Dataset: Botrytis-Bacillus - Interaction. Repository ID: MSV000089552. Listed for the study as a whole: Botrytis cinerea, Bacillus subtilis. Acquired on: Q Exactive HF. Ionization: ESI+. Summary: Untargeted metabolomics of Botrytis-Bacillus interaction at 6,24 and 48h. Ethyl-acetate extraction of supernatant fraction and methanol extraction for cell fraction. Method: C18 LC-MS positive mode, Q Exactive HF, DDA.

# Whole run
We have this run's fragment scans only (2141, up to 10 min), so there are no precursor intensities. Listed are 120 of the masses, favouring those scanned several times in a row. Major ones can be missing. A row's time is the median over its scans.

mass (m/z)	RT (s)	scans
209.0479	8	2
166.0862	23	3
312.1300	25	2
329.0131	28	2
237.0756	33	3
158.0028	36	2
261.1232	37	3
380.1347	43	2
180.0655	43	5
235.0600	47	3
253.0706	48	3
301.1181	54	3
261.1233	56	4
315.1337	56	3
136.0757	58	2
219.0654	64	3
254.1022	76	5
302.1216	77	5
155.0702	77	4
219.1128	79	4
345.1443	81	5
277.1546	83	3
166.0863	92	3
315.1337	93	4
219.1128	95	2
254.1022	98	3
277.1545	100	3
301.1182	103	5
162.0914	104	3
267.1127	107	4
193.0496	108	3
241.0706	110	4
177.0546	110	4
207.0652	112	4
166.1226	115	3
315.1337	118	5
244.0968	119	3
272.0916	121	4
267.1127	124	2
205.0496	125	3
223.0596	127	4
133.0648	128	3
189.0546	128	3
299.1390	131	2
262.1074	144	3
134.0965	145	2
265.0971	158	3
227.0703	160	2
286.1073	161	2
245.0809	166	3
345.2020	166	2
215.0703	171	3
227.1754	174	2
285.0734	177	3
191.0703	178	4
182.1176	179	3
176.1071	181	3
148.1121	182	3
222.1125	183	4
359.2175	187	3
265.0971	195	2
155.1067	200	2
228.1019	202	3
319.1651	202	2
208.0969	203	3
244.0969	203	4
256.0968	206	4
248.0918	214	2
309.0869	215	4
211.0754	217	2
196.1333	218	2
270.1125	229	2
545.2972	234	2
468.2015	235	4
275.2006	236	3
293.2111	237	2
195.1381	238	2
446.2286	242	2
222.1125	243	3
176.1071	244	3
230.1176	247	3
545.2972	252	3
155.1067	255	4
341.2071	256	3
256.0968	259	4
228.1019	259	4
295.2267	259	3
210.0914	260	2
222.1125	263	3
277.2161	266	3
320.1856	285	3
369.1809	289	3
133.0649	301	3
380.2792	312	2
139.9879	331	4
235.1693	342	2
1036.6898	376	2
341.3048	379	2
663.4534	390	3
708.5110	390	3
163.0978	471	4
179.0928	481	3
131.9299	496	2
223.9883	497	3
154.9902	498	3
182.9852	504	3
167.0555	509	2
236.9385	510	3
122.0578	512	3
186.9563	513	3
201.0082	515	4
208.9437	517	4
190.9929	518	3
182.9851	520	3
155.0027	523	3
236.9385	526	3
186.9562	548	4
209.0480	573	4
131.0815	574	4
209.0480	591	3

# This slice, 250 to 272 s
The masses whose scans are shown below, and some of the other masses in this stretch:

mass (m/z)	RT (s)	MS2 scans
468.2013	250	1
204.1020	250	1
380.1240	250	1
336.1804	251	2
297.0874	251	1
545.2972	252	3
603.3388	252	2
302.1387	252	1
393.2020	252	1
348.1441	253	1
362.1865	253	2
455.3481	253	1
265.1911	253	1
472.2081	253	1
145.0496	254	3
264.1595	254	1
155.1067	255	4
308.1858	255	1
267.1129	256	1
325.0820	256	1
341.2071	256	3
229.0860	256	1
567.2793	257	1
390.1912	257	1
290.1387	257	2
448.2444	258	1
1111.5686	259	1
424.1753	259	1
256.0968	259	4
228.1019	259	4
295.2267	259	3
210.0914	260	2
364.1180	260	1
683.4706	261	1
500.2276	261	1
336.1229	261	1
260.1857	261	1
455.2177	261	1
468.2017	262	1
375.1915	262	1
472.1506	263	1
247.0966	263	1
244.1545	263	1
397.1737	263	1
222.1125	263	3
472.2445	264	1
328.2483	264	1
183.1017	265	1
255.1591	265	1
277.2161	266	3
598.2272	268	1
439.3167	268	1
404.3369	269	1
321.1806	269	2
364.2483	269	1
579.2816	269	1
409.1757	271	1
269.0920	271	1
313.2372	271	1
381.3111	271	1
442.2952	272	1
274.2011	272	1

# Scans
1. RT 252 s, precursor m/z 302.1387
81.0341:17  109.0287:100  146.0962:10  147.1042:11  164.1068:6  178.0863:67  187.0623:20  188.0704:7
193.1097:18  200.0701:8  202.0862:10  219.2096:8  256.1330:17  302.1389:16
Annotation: C17H20NO4+; most likely C17H19NO4 as [M+H]+. No structure assigned. Confidence 0.93.
Fragment ions: 302.1389 C17H20NO4+ precursor; 256.1330 C16H18NO2+ loss of CH2O2; 202.0862 C12H12NO2+ loss of C5H8O2; 200.0701 C12H10NO2+ loss of C5H10O2; 193.1097 C11H15NO2+•; 188.0704 C11H10NO2+ loss of C6H10O2; 187.0623 C11H9NO2+•; 178.0863 C10H12NO2+ loss of C7H8O2; 164.1068 C10H14NO+ loss of C7H6O3; 147.1042 C10H13N+•; 146.0962 C10H12N+ loss of C7H8O4; 109.0287 C6H5O2+ loss of C11H15NO2; 81.0341 C5H5O+

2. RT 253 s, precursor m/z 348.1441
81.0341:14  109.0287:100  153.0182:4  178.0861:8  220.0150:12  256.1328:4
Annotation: Ion formula C18H22NO6+; adduct and structure open. Confidence 0.99.
Fragment ions: 178.0861 C10H12NO2+ loss of C8H10O4; 109.0287 C6H5O2+; 81.0341 C5H5O+

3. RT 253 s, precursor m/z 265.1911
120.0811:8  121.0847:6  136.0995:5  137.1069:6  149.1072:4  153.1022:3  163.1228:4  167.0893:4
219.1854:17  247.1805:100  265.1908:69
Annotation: Ion formula C15H25N2O2+; adduct and structure open. Confidence 1.00.
Fragment ions: 265.1908 C15H25N2O2+ precursor; 247.1805 C15H23N2O+ loss of H2O; 219.1854 C14H23N2+ loss of CH2O2; 163.1228 C10H15N2+ loss of C5H10O2; 149.1072 C9H13N2+ loss of C6H12O2; 137.1069 C8H13N2+ loss of C7H12O2; 120.0811 C8H10N+ loss of C7H15NO2

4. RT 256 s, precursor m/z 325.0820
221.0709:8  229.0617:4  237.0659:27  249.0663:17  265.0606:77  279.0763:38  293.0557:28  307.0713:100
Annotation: C17H13N2O5+; most likely C17H12N2O5 as [M+H]+. No structure assigned. Confidence 0.97.
Fragment ions: 307.0713 C17H11N2O4+ loss of H2O; 293.0557 C16H9N2O4+ loss of CH4O; 279.0763 C16H11N2O3+ loss of CH2O2; 265.0606 C15H9N2O3+ loss of C2H4O2; 249.0663 C15H9N2O2+ loss of C2H4O3; 237.0659 C14H9N2O2+ loss of C3H4O3; 221.0709 C14H9N2O+ loss of C3H4O4

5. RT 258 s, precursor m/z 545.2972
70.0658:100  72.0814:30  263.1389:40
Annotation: Tentative composition C28H41N4O7+. Confidence 0.86.
Fragment ions: 263.1389 C14H19N2O3+; 72.0814 C4H10N+; 70.0658 C4H8N+

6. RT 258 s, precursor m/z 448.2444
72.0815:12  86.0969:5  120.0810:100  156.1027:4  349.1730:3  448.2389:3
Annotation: C23H34N3O6+; most likely C23H33N3O6 as [M+H]+. No structure assigned. Confidence 0.97.
Fragment ions: 156.1027 C8H14NO2+; 120.0810 C8H10N+; 86.0969 C5H12N+; 72.0815 C4H10N+

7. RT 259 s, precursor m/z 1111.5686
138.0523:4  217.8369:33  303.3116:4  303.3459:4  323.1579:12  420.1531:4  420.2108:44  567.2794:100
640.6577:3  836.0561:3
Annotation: Tentative composition C56H80N8NaO14+. This ion alone may not settle the call. Much of the strong signal is not assigned to this ion.

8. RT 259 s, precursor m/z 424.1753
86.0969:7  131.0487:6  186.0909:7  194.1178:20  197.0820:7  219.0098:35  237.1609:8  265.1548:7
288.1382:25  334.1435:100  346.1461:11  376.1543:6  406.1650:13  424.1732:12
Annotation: Tentative composition C24H26NO6+. Confidence 0.73.
Fragment ions: 424.1732 C24H26NO6+ precursor; 406.1650 C24H24NO5+ loss of H2O; 376.1543 C23H22NO4+ loss of CH4O2; 334.1435 C21H20NO3+ loss of C3H6O3; 288.1382 C20H18NO+ loss of C4H8O5; 197.0820 C10H13O4+; 194.1178 C11H16NO2+; 186.0909 C12H12NO+; 131.0487 C9H7O+; 86.0969 C5H12N+

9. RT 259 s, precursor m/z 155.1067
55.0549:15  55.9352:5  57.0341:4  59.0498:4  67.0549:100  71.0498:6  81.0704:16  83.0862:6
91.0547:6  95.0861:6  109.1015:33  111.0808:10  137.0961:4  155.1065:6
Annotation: C9H15O2+; most likely C9H14O2 as [M+H]+. No structure assigned. Confidence 0.83.
Fragment ions: 155.1065 C9H15O2+ precursor; 137.0961 C9H13O+ loss of H2O; 111.0808 C7H11O+ loss of C2H4O; 109.1015 C8H13+ loss of CH2O2; 95.0861 C7H11+ loss of C2H4O2; 91.0547 C7H7+; 83.0862 C6H11+ loss of C3H4O2; 81.0704 C6H9+ loss of C3H6O2; 71.0498 C4H7O+ loss of C5H8O; 67.0549 C5H7+ loss of C4H8O2; 55.0549 C4H7+ loss of C5H8O2

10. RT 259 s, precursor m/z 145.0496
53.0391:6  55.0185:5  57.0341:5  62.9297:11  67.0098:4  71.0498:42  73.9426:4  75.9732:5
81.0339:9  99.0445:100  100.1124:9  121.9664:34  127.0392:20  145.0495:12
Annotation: Ion formula C6H9O4+; adduct and structure open. Possibly formed in the source. Confidence 1.00.
Fragment ions: 145.0495 C6H9O4+ precursor; 127.0392 C6H7O3+ loss of H2O; 99.0445 C5H7O2+ loss of CH2O2; 81.0339 C5H5O+ loss of CH2O2 + H2O; 71.0498 C4H7O+ loss of C2H2O3; 57.0341 C3H5O+ loss of C3H4O3; 55.0185 C3H3O+ loss of C3H6O3; 53.0391 C4H5+ loss of C2H4O4

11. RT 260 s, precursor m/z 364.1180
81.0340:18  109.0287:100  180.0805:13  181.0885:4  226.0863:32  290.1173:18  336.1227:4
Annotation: Ion formula C21H18NO5+; adduct and structure open. Confidence 0.97.
Fragment ions: 290.1173 C19H16NO2+ loss of C2H2O3; 226.0863 C14H12NO2+ loss of C7H6O3; 180.0805 C13H10N+ loss of C8H8O5; 109.0287 C6H5O2+; 81.0340 C5H5O+

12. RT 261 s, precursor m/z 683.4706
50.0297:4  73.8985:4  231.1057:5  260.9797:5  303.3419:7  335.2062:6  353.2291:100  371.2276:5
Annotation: Tentative composition C36H68NaO10+.

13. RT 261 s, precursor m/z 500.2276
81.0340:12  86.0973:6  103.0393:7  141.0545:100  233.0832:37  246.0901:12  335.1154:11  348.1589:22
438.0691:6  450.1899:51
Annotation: Low-mass fragments fit 141.0545 C7H9O3+, 103.0393 C4H7O3+, 81.0340 C5H5O+.

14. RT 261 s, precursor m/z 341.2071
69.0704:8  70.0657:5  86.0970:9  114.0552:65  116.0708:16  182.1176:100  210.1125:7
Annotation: C17H29N2O5+; most likely C17H28N2O5 as [M+H]+. No structure assigned. Confidence 0.91.
Fragment ions: 210.1125 C11H16NO3+ loss of C6H13NO2; 182.1176 C10H16NO2+ loss of C7H13NO3; 116.0708 C5H10NO2+; 114.0552 C5H8NO2+; 86.0970 C5H12N+; 70.0657 C4H8N+; 69.0704 C5H9+

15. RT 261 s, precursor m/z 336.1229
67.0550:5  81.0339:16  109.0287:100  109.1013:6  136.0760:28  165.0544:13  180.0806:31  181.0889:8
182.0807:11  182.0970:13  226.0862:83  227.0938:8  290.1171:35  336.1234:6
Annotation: Ion formula C20H18NO4+; adduct and structure open. Confidence 0.99.
Fragment ions: 336.1234 C20H18NO4+ precursor; 226.0862 C14H12NO2+ loss of C6H6O2; 182.0970 C13H12N+ loss of C7H6O4; 182.0807 C9H12NO3+ loss of C11H6O; 180.0806 C13H10N+ loss of C7H8O4; 165.0544 C9H9O3+ loss of C11H9NO; 136.0760 C8H10NO+; 109.0287 C6H5O2+; 81.0339 C5H5O+; 67.0550 C5H7+

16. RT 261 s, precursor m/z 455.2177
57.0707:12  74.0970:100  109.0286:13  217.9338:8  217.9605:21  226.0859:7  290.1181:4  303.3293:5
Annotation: Low-mass fragments fit 109.0286 C6H5O2+, 74.0970 C4H12N+.

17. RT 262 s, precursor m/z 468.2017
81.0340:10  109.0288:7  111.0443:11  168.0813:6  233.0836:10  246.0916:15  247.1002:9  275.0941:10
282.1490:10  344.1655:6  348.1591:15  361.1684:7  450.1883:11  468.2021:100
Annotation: Tentative composition C26H30NO7+. Confidence 0.56.
Fragment ions: 468.2021 C26H30NO7+ precursor; 361.1684 C23H23NO3+•; 348.1591 C22H22NO3+ loss of C4H8O4; 344.1655 C23H22NO2+ loss of C3H8O5; 282.1490 C18H20NO2+ loss of C8H10O5; 275.0941 C18H13NO2+•; 247.1002 C17H13NO+•; 246.0916 C17H12NO+; 233.0836 C16H11NO+•; 168.0813 C12H10N+; 111.0443 C6H7O2+; 109.0288 C6H5O2+; 81.0340 C5H5O+

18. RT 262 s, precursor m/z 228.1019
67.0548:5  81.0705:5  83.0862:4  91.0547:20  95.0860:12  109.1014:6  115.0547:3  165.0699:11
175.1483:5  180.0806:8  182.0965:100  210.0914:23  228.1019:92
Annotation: Ion formula C14H14NO2+; adduct and structure open. Confidence 1.00.
Fragment ions: 228.1019 C14H14NO2+ precursor; 210.0914 C14H12NO+ loss of H2O; 182.0965 C13H12N+ loss of CH2O2; 180.0806 C13H10N+ loss of CH4O2; 165.0699 C13H9+ loss of CH5NO2; 91.0547 C7H7+ loss of C7H7NO2; 81.0705 C6H9+ loss of C8H5NO2; 67.0548 C5H7+ loss of C9H7NO2

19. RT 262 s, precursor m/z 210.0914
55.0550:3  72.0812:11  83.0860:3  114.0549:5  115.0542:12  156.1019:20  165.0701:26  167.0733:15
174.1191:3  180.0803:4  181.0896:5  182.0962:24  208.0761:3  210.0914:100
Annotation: Ion formula C14H12NO+; adduct and structure open. Confidence 1.00.
Fragment ions: 210.0914 C14H12NO+ precursor; 182.0962 C13H12N+ loss of CO; 181.0896 C13H11N+•; 180.0803 C13H10N+ loss of CH2O; 167.0733 C12H9N+•; 165.0701 C13H9+ loss of CH3NO; 115.0542 C9H7+ loss of C5H5NO; 55.0550 C4H7+ loss of C10H5NO

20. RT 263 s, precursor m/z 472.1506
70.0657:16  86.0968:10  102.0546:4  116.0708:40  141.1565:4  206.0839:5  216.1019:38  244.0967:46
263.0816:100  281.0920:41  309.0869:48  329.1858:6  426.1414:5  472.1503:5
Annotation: Ranked ion formulas (unconfirmed): C26H22N3O6+, score 0.79. The first would be C26H21N3O6 as [M+H]+. Assuming C26H22N3O6+: assigned product ions: 309.0869 C17H13N2O4+, 281.0920 C16H13N2O3+, 263.0816 C16H11N2O2+, 244.0967 C14H14NO3+, 216.1019 C13H14NO2+, 116.0708 C5H10NO2+, 102.0546 C4H8NO2+, 70.0657 C4H8N+.

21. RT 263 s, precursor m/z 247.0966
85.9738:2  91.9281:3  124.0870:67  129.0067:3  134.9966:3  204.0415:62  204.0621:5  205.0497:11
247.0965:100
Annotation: Neutral losses: C3H6 to 205.0497. Low-mass fragments fit 124.0870 C6H10N3+.

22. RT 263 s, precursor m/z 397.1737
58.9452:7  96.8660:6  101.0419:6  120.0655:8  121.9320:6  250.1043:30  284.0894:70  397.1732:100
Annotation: Tentative composition C20H26N2NaO5+. This scan alone may not settle the call. Confidence 0.70.
Fragment ions: 397.1732 C20H26N2NaO5+ precursor; 284.0894 C14H15NNaO4+ loss of C6H11NO; 120.0655 C4H10NO3+

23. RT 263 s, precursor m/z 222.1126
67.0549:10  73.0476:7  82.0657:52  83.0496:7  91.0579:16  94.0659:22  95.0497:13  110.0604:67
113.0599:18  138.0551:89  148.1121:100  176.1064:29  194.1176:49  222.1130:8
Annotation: C12H16NO3+; most likely C12H15NO3 as [M+H]+. No structure assigned. Confidence 0.79.
Structure candidates for C12H15NO3 [M+H]+, most likely first: CCC(C)C1C(=O)OCc2ccc(C=O)n21: 24%; Cc1ccc(C=O)n1C1C(=O)OC(C)C1C (in silico): 3%; not listed: 73%
Fragment ions: 222.1130 C12H16NO3+ precursor; 194.1176 C11H16NO2+ loss of CO; 176.1064 C11H14NO+ loss of CH2O2; 148.1121 C10H14N+ loss of C2H2O3; 138.0551 C7H8NO2+ loss of C5H8O; 113.0599 C6H9O2+ loss of C6H7NO; 110.0604 C6H8NO+ loss of C6H8O2; 95.0497 C6H7O+ loss of C6H9NO2; 94.0659 C6H8N+ loss of C6H8O3; 83.0496 C5H7O+ loss of C7H9NO2; 82.0657 C5H8N+ loss of C7H8O3; 67.0549 C5H7+ loss of C7H9NO3

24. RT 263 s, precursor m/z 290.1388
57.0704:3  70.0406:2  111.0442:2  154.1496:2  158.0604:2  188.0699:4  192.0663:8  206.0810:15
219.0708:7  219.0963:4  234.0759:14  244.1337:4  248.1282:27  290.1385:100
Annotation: C16H20NO4+; most likely C16H19NO4 as [M+H]+. No structure assigned. Confidence 0.87.
Fragment ions: 290.1385 C16H20NO4+ precursor; 248.1282 C14H18NO3+ loss of C2H2O; 244.1337 C15H18NO2+ loss of CH2O2; 234.0759 C12H12NO4+ loss of C4H8; 206.0810 C11H12NO3+ loss of C5H8O; 192.0663 C10H10NO3+ loss of C6H10O; 158.0604 C10H8NO+ loss of C6H12O3; 111.0442 C6H7O2+ loss of C10H13NO2; 57.0704 C4H9+

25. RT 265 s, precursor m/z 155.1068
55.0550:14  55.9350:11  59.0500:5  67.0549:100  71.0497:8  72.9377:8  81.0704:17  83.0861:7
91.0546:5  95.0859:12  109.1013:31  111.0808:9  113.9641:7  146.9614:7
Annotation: C9H15O2+; most likely C9H14O2 as [M+H]+. No structure assigned. Confidence 0.90.
Fragment ions: 111.0808 C7H11O+ loss of C2H4O; 109.1013 C8H13+ loss of CH2O2; 95.0859 C7H11+ loss of C2H4O2; 91.0546 C7H7+; 83.0861 C6H11+ loss of C3H4O2; 81.0704 C6H9+ loss of C3H6O2; 71.0497 C4H7O+ loss of C5H8O; 67.0549 C5H7+ loss of C4H8O2; 59.0500 C3H7O+ loss of C6H8O; 55.0550 C4H7+ loss of C5H8O2

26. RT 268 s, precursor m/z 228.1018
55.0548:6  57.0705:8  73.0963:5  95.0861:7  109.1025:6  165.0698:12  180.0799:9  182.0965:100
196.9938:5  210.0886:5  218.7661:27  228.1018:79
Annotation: Ion formula C14H14NO2+; adduct and structure open. Confidence 1.00.
Fragment ions: 228.1018 C14H14NO2+ precursor; 182.0965 C13H12N+ loss of CH2O2; 165.0698 C13H9+ loss of CH5NO2; 57.0705 C4H9+ loss of C10H5NO2; 55.0548 C4H7+ loss of C10H7NO2

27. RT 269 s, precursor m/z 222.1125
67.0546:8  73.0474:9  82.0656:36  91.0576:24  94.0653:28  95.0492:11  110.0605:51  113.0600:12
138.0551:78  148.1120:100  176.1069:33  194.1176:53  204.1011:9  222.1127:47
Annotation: C12H16NO3+; most likely C12H15NO3 as [M+H]+. No structure assigned. Confidence 0.79.
Structure candidates for C12H15NO3 [M+H]+, most likely first: CCC(C)C1C(=O)OCc2ccc(C=O)n21: 24%; Cc1ccc(C=O)n1C1C(=O)OC(C)C1C (in silico): 3%; not listed: 73%
Fragment ions: 222.1127 C12H16NO3+ precursor; 194.1176 C11H16NO2+ loss of CO; 176.1069 C11H14NO+ loss of CH2O2; 148.1120 C10H14N+ loss of C2H2O3; 138.0551 C7H8NO2+ loss of C5H8O; 113.0600 C6H9O2+ loss of C6H7NO; 110.0605 C6H8NO+ loss of C6H8O2; 95.0492 C6H7O+ loss of C6H9NO2; 94.0653 C6H8N+ loss of C6H8O3; 82.0656 C5H8N+ loss of C7H8O3; 67.0546 C5H7+ loss of C7H9NO3

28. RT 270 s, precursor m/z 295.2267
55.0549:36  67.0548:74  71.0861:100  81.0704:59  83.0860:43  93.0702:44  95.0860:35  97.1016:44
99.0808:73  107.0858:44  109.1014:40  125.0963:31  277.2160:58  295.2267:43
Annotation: Ion formula C18H31O3+; adduct and structure open. Confidence 1.00.
Fragment ions: 295.2267 C18H31O3+ precursor; 277.2160 C18H29O2+ loss of H2O; 125.0963 C8H13O+ loss of C10H18O2; 109.1014 C8H13+ loss of C10H18O3; 107.0858 C8H11+ loss of C10H20O3; 99.0808 C6H11O+ loss of C12H20O2; 97.1016 C7H13+ loss of C11H18O3; 95.0860 C7H11+; 93.0702 C7H9+; 83.0860 C6H11+; 81.0704 C6H9+; 71.0861 C5H11+; 67.0548 C5H7+; 55.0549 C4H7+

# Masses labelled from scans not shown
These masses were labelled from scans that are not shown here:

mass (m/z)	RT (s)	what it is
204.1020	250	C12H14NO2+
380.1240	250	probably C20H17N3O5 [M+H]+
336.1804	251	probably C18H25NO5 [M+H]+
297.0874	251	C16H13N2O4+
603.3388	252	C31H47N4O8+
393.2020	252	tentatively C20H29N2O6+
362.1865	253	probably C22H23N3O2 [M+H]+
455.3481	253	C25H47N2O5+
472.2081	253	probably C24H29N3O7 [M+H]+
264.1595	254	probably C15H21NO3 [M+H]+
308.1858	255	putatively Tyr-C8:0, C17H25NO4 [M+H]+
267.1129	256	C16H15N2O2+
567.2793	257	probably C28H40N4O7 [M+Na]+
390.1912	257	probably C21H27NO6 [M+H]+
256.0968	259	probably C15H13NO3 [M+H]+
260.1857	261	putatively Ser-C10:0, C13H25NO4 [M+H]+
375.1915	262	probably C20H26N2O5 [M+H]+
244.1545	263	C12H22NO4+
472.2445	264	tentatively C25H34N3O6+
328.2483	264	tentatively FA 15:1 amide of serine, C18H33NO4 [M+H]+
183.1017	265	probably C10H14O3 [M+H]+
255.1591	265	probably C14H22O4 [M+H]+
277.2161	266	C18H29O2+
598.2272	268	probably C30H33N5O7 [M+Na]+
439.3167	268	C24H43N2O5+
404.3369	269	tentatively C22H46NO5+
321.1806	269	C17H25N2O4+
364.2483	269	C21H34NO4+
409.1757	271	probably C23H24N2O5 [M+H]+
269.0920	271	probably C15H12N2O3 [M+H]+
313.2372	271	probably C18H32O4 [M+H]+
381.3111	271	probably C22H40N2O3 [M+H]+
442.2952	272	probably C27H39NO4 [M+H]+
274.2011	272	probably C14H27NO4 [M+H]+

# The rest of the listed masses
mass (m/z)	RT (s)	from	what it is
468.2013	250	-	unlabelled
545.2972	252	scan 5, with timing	probably [M+H]+ of the molecule that gives 567.2793 (C28H40N4O7)
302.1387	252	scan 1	probably C17H19NO4 [M+H]+
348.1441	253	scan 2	C18H22NO6+
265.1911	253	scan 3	C15H25N2O2+
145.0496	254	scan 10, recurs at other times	C6H9O4+ (perhaps background, or a peak's tail)
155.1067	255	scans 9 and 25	probably C9H14O2 [M+H]+
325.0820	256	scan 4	probably C17H12N2O5 [M+H]+
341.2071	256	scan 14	probably C17H28N2O5 [M+H]+
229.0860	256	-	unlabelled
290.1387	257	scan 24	probably C16H19NO4 [M+H]+
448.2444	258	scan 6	probably C23H33N3O6 [M+H]+
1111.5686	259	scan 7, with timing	probably [2M+Na]+ of the molecule that gives 567.2793 (C28H40N4O7)
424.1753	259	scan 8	tentatively C24H26NO6+
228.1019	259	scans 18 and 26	C14H14NO2+
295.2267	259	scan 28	C18H31O3+
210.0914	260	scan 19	C14H12NO+
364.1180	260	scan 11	C21H18NO5+
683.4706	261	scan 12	tentatively C36H68NaO10+
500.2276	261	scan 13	unlabelled
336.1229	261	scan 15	C20H18NO4+
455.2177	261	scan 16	unlabelled
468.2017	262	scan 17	tentatively C26H30NO7+
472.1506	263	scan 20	unlabelled
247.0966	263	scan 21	unlabelled
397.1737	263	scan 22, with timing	probably [M+Na]+ of the molecule that gives 375.1915 (C20H26N2O5)
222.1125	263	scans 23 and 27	probably C12H15NO3 [M+H]+
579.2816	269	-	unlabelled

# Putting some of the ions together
- At 257 s, 3 masses probably come from one molecule, C28H40N4O7: 567.2793 [M+Na]+, 545.2972 [M+H]+ and 1111.5686 [2M+Na]+.
- At 262 s, 2 masses probably come from one molecule, C20H26N2O5: 375.1915 [M+H]+ and 397.1737 [M+Na]+.